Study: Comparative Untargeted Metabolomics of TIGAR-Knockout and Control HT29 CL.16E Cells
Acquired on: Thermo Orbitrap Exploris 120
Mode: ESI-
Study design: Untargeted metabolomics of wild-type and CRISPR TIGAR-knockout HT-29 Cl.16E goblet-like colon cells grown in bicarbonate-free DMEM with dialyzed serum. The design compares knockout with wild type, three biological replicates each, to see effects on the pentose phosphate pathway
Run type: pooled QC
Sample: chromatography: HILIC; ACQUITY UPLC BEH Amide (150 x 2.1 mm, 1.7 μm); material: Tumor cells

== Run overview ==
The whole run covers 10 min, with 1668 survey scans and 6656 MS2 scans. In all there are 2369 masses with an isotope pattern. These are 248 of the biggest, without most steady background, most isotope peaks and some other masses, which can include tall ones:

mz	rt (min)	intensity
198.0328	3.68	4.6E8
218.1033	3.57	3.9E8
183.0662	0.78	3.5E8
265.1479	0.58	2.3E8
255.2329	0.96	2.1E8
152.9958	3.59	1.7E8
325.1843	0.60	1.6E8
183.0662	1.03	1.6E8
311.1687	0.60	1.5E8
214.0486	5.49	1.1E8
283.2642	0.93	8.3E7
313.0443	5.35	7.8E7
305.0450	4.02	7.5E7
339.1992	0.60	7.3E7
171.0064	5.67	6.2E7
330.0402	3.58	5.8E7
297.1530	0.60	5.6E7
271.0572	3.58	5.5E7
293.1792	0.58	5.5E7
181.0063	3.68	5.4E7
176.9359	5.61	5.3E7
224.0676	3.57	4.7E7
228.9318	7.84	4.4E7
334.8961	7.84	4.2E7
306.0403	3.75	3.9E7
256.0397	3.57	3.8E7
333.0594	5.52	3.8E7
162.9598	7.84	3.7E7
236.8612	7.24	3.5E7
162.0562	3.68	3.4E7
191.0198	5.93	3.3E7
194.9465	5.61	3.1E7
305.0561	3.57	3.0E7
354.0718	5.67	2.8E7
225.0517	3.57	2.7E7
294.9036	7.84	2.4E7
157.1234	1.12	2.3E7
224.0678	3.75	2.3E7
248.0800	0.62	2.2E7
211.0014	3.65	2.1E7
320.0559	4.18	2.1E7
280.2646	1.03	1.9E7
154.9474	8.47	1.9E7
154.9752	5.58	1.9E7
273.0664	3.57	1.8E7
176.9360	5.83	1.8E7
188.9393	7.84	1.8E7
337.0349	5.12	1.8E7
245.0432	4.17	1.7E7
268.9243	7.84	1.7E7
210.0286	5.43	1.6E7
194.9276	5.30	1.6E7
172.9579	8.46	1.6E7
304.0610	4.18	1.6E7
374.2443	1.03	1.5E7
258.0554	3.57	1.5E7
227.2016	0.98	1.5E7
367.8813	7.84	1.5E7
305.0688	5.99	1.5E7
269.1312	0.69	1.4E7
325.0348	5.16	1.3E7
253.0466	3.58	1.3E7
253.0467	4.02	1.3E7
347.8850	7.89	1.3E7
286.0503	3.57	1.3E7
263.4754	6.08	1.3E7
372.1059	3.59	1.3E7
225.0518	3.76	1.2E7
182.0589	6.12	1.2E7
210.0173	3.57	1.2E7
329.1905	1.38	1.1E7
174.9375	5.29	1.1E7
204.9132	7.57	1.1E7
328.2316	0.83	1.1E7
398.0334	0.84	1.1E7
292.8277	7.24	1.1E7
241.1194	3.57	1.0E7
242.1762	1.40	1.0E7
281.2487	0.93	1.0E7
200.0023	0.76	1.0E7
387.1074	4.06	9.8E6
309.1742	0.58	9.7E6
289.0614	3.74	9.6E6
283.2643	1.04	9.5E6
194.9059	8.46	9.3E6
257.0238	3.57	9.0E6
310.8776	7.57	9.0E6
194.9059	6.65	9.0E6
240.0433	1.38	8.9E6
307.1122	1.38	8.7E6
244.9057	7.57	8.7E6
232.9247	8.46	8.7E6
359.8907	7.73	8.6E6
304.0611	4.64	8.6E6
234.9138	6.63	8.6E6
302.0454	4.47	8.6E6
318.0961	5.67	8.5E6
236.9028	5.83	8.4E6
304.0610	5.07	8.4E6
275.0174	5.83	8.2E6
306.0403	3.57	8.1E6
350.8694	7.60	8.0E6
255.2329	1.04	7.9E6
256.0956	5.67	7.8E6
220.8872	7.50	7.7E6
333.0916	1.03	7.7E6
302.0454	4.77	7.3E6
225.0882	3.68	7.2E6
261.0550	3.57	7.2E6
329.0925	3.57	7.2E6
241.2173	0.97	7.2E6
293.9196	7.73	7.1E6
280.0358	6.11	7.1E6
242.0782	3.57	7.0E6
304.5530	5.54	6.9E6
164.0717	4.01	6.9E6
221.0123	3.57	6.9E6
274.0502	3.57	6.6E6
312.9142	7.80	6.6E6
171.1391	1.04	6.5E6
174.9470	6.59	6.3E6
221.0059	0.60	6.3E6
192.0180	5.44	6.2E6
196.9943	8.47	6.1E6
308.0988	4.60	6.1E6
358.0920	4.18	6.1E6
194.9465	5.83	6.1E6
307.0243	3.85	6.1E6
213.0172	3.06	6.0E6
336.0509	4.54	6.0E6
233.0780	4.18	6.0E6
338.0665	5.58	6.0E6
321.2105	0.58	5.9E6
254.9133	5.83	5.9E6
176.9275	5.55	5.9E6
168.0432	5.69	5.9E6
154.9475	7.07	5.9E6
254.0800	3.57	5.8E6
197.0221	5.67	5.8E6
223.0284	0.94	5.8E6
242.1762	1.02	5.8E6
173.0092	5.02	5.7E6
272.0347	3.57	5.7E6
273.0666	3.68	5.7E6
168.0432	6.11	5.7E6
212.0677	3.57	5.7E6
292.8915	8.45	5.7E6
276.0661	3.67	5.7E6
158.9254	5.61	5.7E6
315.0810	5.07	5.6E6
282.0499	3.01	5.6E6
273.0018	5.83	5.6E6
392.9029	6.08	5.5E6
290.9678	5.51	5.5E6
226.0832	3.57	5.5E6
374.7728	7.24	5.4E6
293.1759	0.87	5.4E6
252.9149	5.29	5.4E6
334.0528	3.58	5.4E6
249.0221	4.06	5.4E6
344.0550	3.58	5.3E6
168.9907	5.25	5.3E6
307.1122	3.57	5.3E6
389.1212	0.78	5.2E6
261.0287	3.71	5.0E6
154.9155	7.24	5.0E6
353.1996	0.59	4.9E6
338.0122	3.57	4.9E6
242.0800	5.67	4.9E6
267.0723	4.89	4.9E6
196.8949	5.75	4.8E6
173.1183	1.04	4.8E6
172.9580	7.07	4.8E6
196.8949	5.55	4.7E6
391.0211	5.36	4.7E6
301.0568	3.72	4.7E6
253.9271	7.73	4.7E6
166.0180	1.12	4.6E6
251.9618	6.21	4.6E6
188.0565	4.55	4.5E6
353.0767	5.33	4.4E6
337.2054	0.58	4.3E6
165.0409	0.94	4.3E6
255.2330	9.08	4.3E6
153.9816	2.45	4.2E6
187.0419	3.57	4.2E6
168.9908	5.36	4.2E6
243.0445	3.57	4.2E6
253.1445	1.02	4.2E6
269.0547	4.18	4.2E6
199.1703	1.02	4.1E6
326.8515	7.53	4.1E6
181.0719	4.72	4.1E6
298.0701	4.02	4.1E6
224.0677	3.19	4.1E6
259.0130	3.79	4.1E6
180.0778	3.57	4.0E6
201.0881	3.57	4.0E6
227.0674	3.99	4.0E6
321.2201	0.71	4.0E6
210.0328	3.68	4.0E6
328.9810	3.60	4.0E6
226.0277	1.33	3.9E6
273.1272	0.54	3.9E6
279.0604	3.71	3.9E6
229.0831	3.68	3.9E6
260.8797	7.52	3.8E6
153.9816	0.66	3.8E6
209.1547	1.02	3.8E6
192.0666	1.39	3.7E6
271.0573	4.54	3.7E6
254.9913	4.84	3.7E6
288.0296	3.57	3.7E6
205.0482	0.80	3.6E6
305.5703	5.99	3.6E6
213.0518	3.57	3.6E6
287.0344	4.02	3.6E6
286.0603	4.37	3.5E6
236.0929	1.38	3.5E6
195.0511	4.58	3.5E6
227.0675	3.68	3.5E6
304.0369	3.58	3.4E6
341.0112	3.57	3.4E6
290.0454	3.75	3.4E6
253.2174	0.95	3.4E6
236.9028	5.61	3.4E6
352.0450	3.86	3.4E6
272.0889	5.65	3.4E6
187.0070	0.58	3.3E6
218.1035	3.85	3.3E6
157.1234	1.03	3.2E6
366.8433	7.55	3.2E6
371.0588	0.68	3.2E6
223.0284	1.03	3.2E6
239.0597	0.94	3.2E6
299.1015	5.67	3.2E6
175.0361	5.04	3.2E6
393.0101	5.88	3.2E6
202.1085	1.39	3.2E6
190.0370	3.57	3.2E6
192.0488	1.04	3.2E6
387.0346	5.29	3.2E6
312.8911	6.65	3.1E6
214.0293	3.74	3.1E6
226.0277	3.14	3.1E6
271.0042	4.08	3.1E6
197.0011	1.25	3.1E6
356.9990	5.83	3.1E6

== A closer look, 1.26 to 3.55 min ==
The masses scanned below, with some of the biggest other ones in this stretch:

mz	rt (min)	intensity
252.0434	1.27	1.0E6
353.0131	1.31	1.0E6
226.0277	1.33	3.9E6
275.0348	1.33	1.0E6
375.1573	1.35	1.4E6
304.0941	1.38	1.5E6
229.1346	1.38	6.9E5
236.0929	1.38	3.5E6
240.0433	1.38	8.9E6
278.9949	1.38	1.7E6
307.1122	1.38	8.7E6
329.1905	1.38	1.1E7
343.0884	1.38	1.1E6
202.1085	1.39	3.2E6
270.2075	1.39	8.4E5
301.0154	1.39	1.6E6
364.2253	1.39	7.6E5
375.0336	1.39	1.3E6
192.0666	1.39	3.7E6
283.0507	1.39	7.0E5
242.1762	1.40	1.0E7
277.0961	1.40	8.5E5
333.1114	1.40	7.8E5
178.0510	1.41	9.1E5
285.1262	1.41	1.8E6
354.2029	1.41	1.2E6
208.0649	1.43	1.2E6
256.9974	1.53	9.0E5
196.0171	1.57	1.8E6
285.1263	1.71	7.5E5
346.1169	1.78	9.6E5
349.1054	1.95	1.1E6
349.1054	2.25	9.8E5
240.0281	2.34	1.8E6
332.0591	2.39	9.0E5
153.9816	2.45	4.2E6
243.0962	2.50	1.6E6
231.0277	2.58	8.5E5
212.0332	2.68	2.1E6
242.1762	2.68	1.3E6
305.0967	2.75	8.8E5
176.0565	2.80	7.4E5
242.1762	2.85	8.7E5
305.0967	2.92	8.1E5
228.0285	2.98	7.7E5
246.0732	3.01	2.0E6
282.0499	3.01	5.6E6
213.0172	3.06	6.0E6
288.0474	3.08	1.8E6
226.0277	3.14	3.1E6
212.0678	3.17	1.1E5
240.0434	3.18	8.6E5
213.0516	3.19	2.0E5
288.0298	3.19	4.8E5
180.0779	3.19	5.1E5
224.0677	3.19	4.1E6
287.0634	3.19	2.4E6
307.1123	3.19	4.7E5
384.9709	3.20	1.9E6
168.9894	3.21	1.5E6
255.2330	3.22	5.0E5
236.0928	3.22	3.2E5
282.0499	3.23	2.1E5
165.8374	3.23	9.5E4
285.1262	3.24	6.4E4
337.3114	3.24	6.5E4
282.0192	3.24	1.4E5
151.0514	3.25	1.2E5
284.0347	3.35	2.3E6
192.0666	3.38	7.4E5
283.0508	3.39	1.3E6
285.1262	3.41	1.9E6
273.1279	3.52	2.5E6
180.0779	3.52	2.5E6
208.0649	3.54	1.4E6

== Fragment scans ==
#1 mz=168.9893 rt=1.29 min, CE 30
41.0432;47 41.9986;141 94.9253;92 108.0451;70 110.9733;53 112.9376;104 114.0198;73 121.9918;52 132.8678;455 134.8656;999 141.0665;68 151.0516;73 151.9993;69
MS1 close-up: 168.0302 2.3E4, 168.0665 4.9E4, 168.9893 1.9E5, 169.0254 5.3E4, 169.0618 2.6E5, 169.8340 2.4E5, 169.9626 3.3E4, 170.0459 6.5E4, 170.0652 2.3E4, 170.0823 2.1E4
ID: Unknown. The spectrum may be mixed.

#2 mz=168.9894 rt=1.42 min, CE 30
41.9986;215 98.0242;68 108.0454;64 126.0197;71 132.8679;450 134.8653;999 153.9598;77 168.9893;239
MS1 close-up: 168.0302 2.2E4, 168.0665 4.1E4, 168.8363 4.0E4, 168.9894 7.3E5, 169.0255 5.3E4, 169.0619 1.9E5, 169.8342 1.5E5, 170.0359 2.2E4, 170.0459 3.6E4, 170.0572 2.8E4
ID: Not annotated.

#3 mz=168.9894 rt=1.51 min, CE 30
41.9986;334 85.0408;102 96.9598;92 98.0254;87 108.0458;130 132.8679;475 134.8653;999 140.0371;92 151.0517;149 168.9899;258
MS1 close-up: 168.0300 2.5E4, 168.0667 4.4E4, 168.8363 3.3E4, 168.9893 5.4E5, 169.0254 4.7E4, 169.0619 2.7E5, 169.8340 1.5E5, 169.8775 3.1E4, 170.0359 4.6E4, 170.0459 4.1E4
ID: No annotation.

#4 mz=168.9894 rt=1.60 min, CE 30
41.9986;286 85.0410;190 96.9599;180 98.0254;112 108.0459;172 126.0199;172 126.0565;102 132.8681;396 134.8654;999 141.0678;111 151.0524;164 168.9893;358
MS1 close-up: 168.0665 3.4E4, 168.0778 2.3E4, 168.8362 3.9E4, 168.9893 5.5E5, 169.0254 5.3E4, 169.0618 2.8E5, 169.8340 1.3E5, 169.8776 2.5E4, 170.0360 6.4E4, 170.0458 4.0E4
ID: Unknown.

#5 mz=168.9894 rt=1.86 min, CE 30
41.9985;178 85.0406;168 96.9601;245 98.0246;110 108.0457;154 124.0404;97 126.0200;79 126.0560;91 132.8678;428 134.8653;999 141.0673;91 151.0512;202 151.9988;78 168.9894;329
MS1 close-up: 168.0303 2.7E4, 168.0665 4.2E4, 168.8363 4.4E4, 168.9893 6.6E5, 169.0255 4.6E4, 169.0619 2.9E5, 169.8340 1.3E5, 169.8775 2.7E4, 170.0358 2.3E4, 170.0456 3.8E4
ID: Unknown.

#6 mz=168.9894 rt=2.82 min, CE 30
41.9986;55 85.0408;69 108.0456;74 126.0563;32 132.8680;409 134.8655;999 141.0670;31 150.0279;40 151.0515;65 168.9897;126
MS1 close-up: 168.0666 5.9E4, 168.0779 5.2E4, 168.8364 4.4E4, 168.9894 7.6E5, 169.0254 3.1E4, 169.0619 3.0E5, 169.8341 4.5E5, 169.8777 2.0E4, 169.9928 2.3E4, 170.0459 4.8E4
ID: Unknown.

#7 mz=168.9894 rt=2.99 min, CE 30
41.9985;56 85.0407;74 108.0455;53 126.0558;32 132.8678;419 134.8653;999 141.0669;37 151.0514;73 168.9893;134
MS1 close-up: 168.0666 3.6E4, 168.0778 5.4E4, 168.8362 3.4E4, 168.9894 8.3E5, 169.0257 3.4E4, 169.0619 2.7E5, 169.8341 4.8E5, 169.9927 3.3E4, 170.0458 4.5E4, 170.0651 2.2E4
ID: Unknown.

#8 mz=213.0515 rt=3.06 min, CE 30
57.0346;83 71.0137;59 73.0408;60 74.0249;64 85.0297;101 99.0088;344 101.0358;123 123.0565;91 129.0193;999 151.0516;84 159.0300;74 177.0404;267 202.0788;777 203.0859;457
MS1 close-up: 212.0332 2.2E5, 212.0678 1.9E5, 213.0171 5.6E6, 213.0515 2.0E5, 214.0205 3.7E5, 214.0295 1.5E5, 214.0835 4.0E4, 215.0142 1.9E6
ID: Ion formula probably C8H9N2O5-. (p = 0.65) The spectrum may be mixed.
Peak formulas, by exact mass:
- 57.0346 C3H5O-
- 71.0137 C3H3O2-
- 73.0408 C2H5N2O-
- 74.0249 C2H4NO2-
- 85.0297 C4H5O2-
- 99.0088 C4H3O3-
- 101.0358 C3H5N2O2-
- 123.0565 C6H7N2O-
- 129.0193 C5H5O4-
- 151.0516 C7H7N2O2-
- 159.0300 C6H7O5-

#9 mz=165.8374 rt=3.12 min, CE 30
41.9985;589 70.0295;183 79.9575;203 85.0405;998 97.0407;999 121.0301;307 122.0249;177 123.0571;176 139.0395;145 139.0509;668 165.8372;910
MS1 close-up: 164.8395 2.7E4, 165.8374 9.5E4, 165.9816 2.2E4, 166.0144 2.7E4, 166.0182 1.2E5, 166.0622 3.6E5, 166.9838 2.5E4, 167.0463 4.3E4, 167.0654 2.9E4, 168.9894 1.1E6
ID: Unassigned. The spectrum may be mixed.

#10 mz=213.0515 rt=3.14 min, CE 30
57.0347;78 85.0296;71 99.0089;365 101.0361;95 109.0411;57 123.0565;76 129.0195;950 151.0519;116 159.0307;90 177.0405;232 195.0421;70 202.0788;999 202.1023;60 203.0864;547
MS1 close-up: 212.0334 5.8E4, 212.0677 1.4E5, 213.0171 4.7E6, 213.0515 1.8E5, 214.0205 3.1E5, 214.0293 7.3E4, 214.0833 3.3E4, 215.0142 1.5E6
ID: Ion formula probably C8H9N2O5-. Some main peaks are unassigned, so the spectrum may be mixed. The spectrum may be mixed.

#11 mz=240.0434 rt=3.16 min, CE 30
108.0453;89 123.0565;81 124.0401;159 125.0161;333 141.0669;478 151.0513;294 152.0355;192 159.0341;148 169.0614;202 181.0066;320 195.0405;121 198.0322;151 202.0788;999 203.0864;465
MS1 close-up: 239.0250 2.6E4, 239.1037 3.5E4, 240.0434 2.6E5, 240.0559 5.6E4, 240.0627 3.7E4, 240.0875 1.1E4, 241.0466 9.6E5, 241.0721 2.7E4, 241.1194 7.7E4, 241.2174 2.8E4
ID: Losses from the precursor: C2H2O to 198.0322. Small ions: 141.0669 C6H9N2O2-, 124.0401 C6H6NO2-, 123.0565 C6H7N2O-, 108.0453 C6H6NO-.

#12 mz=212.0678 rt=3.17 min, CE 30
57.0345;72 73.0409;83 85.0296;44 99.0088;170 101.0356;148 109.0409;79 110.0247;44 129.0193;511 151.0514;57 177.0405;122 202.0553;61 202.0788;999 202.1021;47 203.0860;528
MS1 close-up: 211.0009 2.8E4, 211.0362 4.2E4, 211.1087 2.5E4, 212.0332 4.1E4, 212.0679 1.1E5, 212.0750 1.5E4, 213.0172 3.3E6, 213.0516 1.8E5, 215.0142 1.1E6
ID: Ion formula probably C8H10N3O4-. Some main peaks are unassigned, so the spectrum may be mixed.

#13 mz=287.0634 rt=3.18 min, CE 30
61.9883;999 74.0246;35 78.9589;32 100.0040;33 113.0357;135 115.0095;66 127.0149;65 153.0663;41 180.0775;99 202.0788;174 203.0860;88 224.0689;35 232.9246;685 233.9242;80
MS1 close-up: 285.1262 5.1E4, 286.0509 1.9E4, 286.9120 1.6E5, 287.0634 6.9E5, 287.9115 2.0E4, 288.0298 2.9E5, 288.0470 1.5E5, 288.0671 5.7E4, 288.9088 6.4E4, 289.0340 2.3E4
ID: Ion formula probably C9H11N4O7-. (p = 0.63).
Peak formulas, by exact mass:
- 113.0357 C4H5N2O2-
- 127.0149 C4H3N2O3-
- 153.0663 C7H9N2O2-
- 180.0775 C8H10N3O2-

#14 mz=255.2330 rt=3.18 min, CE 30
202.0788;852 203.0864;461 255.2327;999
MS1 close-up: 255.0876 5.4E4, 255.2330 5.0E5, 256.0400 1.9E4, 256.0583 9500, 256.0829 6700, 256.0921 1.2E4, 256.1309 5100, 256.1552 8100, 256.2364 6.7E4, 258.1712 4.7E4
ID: Likely formula C16H32O2 ([M-H]-, ion C16H31O2-). Some main peaks are unassigned, so the spectrum may be mixed.

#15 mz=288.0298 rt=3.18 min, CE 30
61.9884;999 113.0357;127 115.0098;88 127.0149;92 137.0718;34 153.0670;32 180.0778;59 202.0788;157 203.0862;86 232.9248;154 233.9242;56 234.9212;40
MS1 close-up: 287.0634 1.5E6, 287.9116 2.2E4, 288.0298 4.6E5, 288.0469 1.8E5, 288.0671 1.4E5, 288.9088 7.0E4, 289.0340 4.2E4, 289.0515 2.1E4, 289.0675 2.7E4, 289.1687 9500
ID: Tentative formulas, best first: C9H10N3O6S-, score 0.88. If C9H10N3O6S-: assigned product ions: 180.0778 C8H10N3O2-, 127.0149 C4H3N2O3-, 113.0357 C4H5N2O2-.

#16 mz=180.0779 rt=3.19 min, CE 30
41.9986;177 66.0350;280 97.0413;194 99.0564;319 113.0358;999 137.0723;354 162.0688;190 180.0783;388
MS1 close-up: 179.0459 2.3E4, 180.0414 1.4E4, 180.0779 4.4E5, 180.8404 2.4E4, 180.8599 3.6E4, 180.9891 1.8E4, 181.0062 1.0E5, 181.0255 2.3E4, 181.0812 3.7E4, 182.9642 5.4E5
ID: The ion is C8H10N3O2-. (p = 0.99). Class: Carboxylic acids and derivatives.
Peak formulas, by exact mass:
- 41.9986 CNO-
- 66.0350 C4H4N-
- 97.0413 C4H5N2O-
- 99.0564 C4H7N2O-
- 113.0358 C4H5N2O2-
- 137.0723 C7H9N2O-
- 180.0783 C8H10N3O2- (precursor)

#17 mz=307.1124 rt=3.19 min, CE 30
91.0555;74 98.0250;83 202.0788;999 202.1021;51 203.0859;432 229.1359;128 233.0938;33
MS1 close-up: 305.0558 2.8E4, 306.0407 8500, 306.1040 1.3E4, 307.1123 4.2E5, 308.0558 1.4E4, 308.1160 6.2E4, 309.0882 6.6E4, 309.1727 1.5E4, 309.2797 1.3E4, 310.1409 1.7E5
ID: Ion formula probably C15H19N2O3S-. The call may need more than this one scan. (p = 0.65).
Peak formulas, by exact mass:
- 91.0555 C7H7-
- 98.0250 C4H4NO2-
Candidates for C15H20N2O3S [M-H]-, with the chance of each:
- benzylpenilloic acid, CC1(C)SC(CNC(=O)Cc2ccccc2)NC1C(=O)O: 0.44
- something else: 0.56

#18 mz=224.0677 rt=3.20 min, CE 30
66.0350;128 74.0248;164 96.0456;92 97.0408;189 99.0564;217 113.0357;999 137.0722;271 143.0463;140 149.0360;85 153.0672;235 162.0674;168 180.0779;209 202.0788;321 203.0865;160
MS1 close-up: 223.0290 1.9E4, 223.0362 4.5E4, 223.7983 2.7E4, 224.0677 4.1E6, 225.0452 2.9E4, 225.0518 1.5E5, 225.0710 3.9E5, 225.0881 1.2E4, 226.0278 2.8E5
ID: Likely formula C9H11N3O4 ([M-H]-, ion C9H10N3O4-). (p = 0.97). Class: Carboxylic acids and derivatives.
Peak formulas, by exact mass:
- 66.0350 C4H4N-
- 74.0248 C2H4NO2-
- 96.0456 C5H6NO-
- 97.0408 C4H5N2O-
- 99.0564 C4H7N2O-
- 113.0357 C4H5N2O2-
- 137.0722 C7H9N2O-
- 143.0463 C5H7N2O3-
- 149.0360 C7H5N2O2-
- 153.0672 C7H9N2O2-
- 162.0674 C8H8N3O-
- 180.0779 C8H10N3O2-

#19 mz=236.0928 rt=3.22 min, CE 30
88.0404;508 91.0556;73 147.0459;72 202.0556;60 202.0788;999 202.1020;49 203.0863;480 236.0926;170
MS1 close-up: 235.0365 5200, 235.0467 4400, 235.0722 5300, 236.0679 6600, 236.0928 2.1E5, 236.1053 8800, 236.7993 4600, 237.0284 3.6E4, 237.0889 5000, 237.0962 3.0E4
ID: Ion formula probably C12H14NO4-. Some main peaks are unassigned, so the spectrum may be mixed.

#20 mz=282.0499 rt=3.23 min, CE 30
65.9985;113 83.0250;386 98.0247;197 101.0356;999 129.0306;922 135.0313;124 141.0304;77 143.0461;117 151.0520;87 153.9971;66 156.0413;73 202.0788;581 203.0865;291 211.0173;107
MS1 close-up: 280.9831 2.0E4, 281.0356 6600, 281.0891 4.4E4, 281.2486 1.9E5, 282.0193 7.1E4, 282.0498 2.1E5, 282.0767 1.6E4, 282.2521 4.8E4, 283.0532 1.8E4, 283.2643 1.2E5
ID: Small ions: 143.0461 C5H7N2O3-, 141.0304 C5H5N2O3-, 135.0313 C5H3N4O-, 101.0356 C3H5N2O2-, 98.0247 C4H4NO2-, 83.0250 C3H3N2O-.

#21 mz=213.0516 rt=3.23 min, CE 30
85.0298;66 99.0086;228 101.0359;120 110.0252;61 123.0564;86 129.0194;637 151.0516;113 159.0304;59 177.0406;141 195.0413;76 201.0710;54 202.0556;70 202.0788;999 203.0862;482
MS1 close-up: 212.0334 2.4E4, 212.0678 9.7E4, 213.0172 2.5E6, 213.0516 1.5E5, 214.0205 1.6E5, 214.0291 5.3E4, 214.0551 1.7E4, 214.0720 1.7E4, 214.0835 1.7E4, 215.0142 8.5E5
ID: Ion formula probably C8H9N2O5-. Some main peaks are unassigned, so the spectrum may be mixed. The spectrum may be mixed.

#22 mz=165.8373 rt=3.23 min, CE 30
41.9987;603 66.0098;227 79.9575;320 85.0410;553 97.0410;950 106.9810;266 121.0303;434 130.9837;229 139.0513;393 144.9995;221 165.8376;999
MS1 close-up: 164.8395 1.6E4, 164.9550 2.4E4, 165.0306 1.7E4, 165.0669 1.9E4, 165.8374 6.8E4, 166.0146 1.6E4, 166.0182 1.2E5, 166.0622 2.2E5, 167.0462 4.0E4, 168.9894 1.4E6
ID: Not annotated. The spectrum may be mixed.

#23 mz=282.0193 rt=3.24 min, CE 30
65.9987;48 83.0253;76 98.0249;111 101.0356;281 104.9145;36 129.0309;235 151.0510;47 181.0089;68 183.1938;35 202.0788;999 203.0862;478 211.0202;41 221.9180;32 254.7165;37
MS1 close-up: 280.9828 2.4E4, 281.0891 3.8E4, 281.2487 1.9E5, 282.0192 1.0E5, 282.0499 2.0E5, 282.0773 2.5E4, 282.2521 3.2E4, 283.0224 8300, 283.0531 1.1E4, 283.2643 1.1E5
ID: Small ions: 101.0356 C3H5N2O2-, 98.0249 C4H4NO2-, 83.0253 C3H3N2O-. The spectrum may be mixed.

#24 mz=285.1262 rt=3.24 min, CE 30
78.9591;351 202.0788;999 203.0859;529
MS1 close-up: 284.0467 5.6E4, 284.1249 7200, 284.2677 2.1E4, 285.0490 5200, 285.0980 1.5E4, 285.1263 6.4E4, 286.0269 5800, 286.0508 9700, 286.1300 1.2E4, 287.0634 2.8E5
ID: Ion formula probably C14H22O4P-. Some main peaks are unassigned, so the spectrum may be mixed.

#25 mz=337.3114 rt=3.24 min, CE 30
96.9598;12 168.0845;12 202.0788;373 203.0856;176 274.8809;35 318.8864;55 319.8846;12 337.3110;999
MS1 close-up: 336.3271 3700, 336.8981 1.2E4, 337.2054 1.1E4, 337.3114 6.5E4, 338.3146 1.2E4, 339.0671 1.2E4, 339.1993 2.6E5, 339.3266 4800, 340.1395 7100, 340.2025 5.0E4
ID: The ion is C22H41O2-.

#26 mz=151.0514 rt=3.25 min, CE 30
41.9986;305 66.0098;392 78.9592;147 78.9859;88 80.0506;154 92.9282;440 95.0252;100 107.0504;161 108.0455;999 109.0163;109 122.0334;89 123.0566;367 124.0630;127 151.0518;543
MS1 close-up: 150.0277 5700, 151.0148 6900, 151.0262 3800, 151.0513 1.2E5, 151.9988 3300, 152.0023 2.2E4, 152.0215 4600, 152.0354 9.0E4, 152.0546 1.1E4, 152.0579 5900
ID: Likely formula C7H8N2O2 ([M-H]-, ion C7H7N2O2-). (p = 0.76).
Peak formulas, by exact mass:
- 41.9986 CNO-
- 80.0506 C5H6N-
- 95.0252 C4H3N2O-
- 108.0455 C6H6NO-
- 109.0163 C5H3NO2-•
- 123.0566 C6H7N2O-
- 151.0518 C7H7N2O2- (precursor)
Candidates for C7H8N2O2 [M-H]-, with the chance of each:
- 2-methyl-6-oxo-1H-pyridine-4-carboxamide, Cc1cc(C(N)=O)cc(=O)[nH]1: 0.14
- something else: 0.86

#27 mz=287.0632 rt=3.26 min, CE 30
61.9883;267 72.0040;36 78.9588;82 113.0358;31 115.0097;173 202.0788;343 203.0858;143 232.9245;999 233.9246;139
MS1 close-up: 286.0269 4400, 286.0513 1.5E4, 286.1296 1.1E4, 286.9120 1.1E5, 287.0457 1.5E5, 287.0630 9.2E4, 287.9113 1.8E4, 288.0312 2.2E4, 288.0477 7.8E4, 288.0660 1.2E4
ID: Elutes with scan 18, and together they fit one molecule, C9H11N3O4, as [M-H]- there and [M+NO3]- here. That would make the ion C9H11N4O7-.

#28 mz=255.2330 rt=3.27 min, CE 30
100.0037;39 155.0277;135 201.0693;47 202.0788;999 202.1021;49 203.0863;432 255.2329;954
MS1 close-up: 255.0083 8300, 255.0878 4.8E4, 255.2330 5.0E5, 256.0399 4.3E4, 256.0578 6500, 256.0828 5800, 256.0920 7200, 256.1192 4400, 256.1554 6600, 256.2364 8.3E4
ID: Likely formula C16H32O2 ([M-H]-, ion C16H31O2-). Some main peaks are unassigned, so the spectrum may be mixed.

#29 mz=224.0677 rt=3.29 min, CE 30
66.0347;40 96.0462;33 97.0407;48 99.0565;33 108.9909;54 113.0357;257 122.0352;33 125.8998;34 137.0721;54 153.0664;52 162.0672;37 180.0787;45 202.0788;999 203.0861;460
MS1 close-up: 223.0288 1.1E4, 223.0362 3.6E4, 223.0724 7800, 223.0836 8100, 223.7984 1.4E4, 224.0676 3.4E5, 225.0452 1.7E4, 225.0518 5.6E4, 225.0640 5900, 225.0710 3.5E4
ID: The ion is C9H10N3O4-. A better scan would help confirm this. Some main peaks are unassigned, so the spectrum may be mixed.

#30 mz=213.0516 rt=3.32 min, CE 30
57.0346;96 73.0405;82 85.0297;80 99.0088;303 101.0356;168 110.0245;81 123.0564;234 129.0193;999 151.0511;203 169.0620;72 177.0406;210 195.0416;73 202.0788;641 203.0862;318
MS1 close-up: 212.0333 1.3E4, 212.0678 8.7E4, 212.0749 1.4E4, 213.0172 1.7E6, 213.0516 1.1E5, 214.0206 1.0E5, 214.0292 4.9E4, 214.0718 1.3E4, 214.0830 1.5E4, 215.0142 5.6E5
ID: Ion formula probably C8H9N2O5-. (p = 0.65) The spectrum may be mixed.
Peak formulas, by exact mass:
- 57.0346 C3H5O-
- 73.0405 C2H5N2O-
- 85.0297 C4H5O2-
- 99.0088 C4H3O3-
- 101.0356 C3H5N2O2-
- 110.0245 C5H4NO2-
- 123.0564 C6H7N2O-
- 129.0193 C5H5O4-
- 151.0511 C7H7N2O2-
- 169.0620 C7H9N2O3-
- 195.0416 C8H7N2O4-

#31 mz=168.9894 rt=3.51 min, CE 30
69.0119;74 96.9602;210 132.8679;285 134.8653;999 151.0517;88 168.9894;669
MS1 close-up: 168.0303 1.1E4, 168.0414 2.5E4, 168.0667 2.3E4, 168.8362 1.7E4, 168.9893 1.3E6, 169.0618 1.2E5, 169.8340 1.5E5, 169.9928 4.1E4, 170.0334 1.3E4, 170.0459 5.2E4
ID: Reads as inorganic or metal-containing ion. (p = 0.65)

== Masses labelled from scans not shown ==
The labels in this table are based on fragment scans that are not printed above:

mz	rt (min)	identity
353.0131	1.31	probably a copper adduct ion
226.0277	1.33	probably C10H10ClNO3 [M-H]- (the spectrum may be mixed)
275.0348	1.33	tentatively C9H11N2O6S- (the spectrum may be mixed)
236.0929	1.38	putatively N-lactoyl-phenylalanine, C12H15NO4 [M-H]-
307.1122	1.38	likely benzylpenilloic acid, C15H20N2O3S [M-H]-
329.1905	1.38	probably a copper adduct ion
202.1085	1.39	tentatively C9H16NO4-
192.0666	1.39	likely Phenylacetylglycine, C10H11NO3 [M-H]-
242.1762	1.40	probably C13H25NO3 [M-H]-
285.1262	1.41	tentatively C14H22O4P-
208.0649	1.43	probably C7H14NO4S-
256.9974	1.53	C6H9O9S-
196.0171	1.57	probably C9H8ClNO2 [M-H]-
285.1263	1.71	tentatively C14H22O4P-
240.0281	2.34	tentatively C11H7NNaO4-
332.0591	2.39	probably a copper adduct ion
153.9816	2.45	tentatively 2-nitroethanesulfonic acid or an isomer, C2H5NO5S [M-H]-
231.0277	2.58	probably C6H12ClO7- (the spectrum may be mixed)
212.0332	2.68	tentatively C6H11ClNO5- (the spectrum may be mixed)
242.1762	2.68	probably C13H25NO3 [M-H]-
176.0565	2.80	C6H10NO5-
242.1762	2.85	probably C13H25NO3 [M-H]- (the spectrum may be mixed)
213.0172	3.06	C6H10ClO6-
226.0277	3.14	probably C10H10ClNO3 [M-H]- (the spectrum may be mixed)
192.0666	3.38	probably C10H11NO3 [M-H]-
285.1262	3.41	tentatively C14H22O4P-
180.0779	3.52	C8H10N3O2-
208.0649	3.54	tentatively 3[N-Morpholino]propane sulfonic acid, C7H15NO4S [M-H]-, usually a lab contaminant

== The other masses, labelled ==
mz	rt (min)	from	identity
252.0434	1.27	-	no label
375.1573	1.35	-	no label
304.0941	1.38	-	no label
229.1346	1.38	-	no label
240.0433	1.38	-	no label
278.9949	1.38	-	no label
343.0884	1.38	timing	probably [M+Cl]- of the molecule that gives 307.1122 (likely benzylpenilloic acid)
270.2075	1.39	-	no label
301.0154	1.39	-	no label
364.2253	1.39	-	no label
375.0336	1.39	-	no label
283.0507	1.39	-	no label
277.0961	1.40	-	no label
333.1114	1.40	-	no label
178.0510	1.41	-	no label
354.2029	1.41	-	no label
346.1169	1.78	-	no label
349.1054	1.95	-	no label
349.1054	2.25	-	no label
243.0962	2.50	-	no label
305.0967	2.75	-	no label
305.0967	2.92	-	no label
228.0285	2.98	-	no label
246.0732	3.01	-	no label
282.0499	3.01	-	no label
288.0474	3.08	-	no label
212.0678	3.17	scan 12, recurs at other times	tentatively C8H10N3O4- (the spectrum may be mixed) (perhaps background, or a peak's tail)
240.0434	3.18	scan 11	no label
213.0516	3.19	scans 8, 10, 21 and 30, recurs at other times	tentatively C8H9N2O5- (the spectrum may be mixed) (perhaps background, or a peak's tail)
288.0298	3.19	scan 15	no label
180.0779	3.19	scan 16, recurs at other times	C8H10N3O2- (perhaps background, or a peak's tail)
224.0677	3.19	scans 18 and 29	probably C9H11N3O4 [M-H]-
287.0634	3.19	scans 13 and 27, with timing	probably [M+NO3]- of the molecule that gives 224.0677 (C9H11N3O4)
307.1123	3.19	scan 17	tentatively C15H19N2O3S-
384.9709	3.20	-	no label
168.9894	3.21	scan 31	probably an inorganic or metal-containing ion
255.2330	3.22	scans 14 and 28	probably C16H32O2 [M-H]- (the spectrum may be mixed)
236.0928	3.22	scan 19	tentatively C12H14NO4- (the spectrum may be mixed)
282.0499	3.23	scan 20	no label
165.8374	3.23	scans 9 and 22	no label
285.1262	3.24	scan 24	tentatively C14H22O4P- (the spectrum may be mixed)
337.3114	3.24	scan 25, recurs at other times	probably C22H41O2- (perhaps background, or a peak's tail)
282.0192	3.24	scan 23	no label
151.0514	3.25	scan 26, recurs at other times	probably C7H8N2O2 [M-H]- (perhaps background, or a peak's tail)
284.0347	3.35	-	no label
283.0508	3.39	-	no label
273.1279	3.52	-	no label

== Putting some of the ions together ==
- At 1.38 min, 2 masses probably come from one molecule, likely benzylpenilloic acid (C15H20N2O3S): 307.1122 [M-H]- and 343.0884 [M+Cl]-.
- At 3.19 min, 2 masses probably come from one molecule, C9H11N3O4: 224.0677 [M-H]- and 287.0634 [M+NO3]-.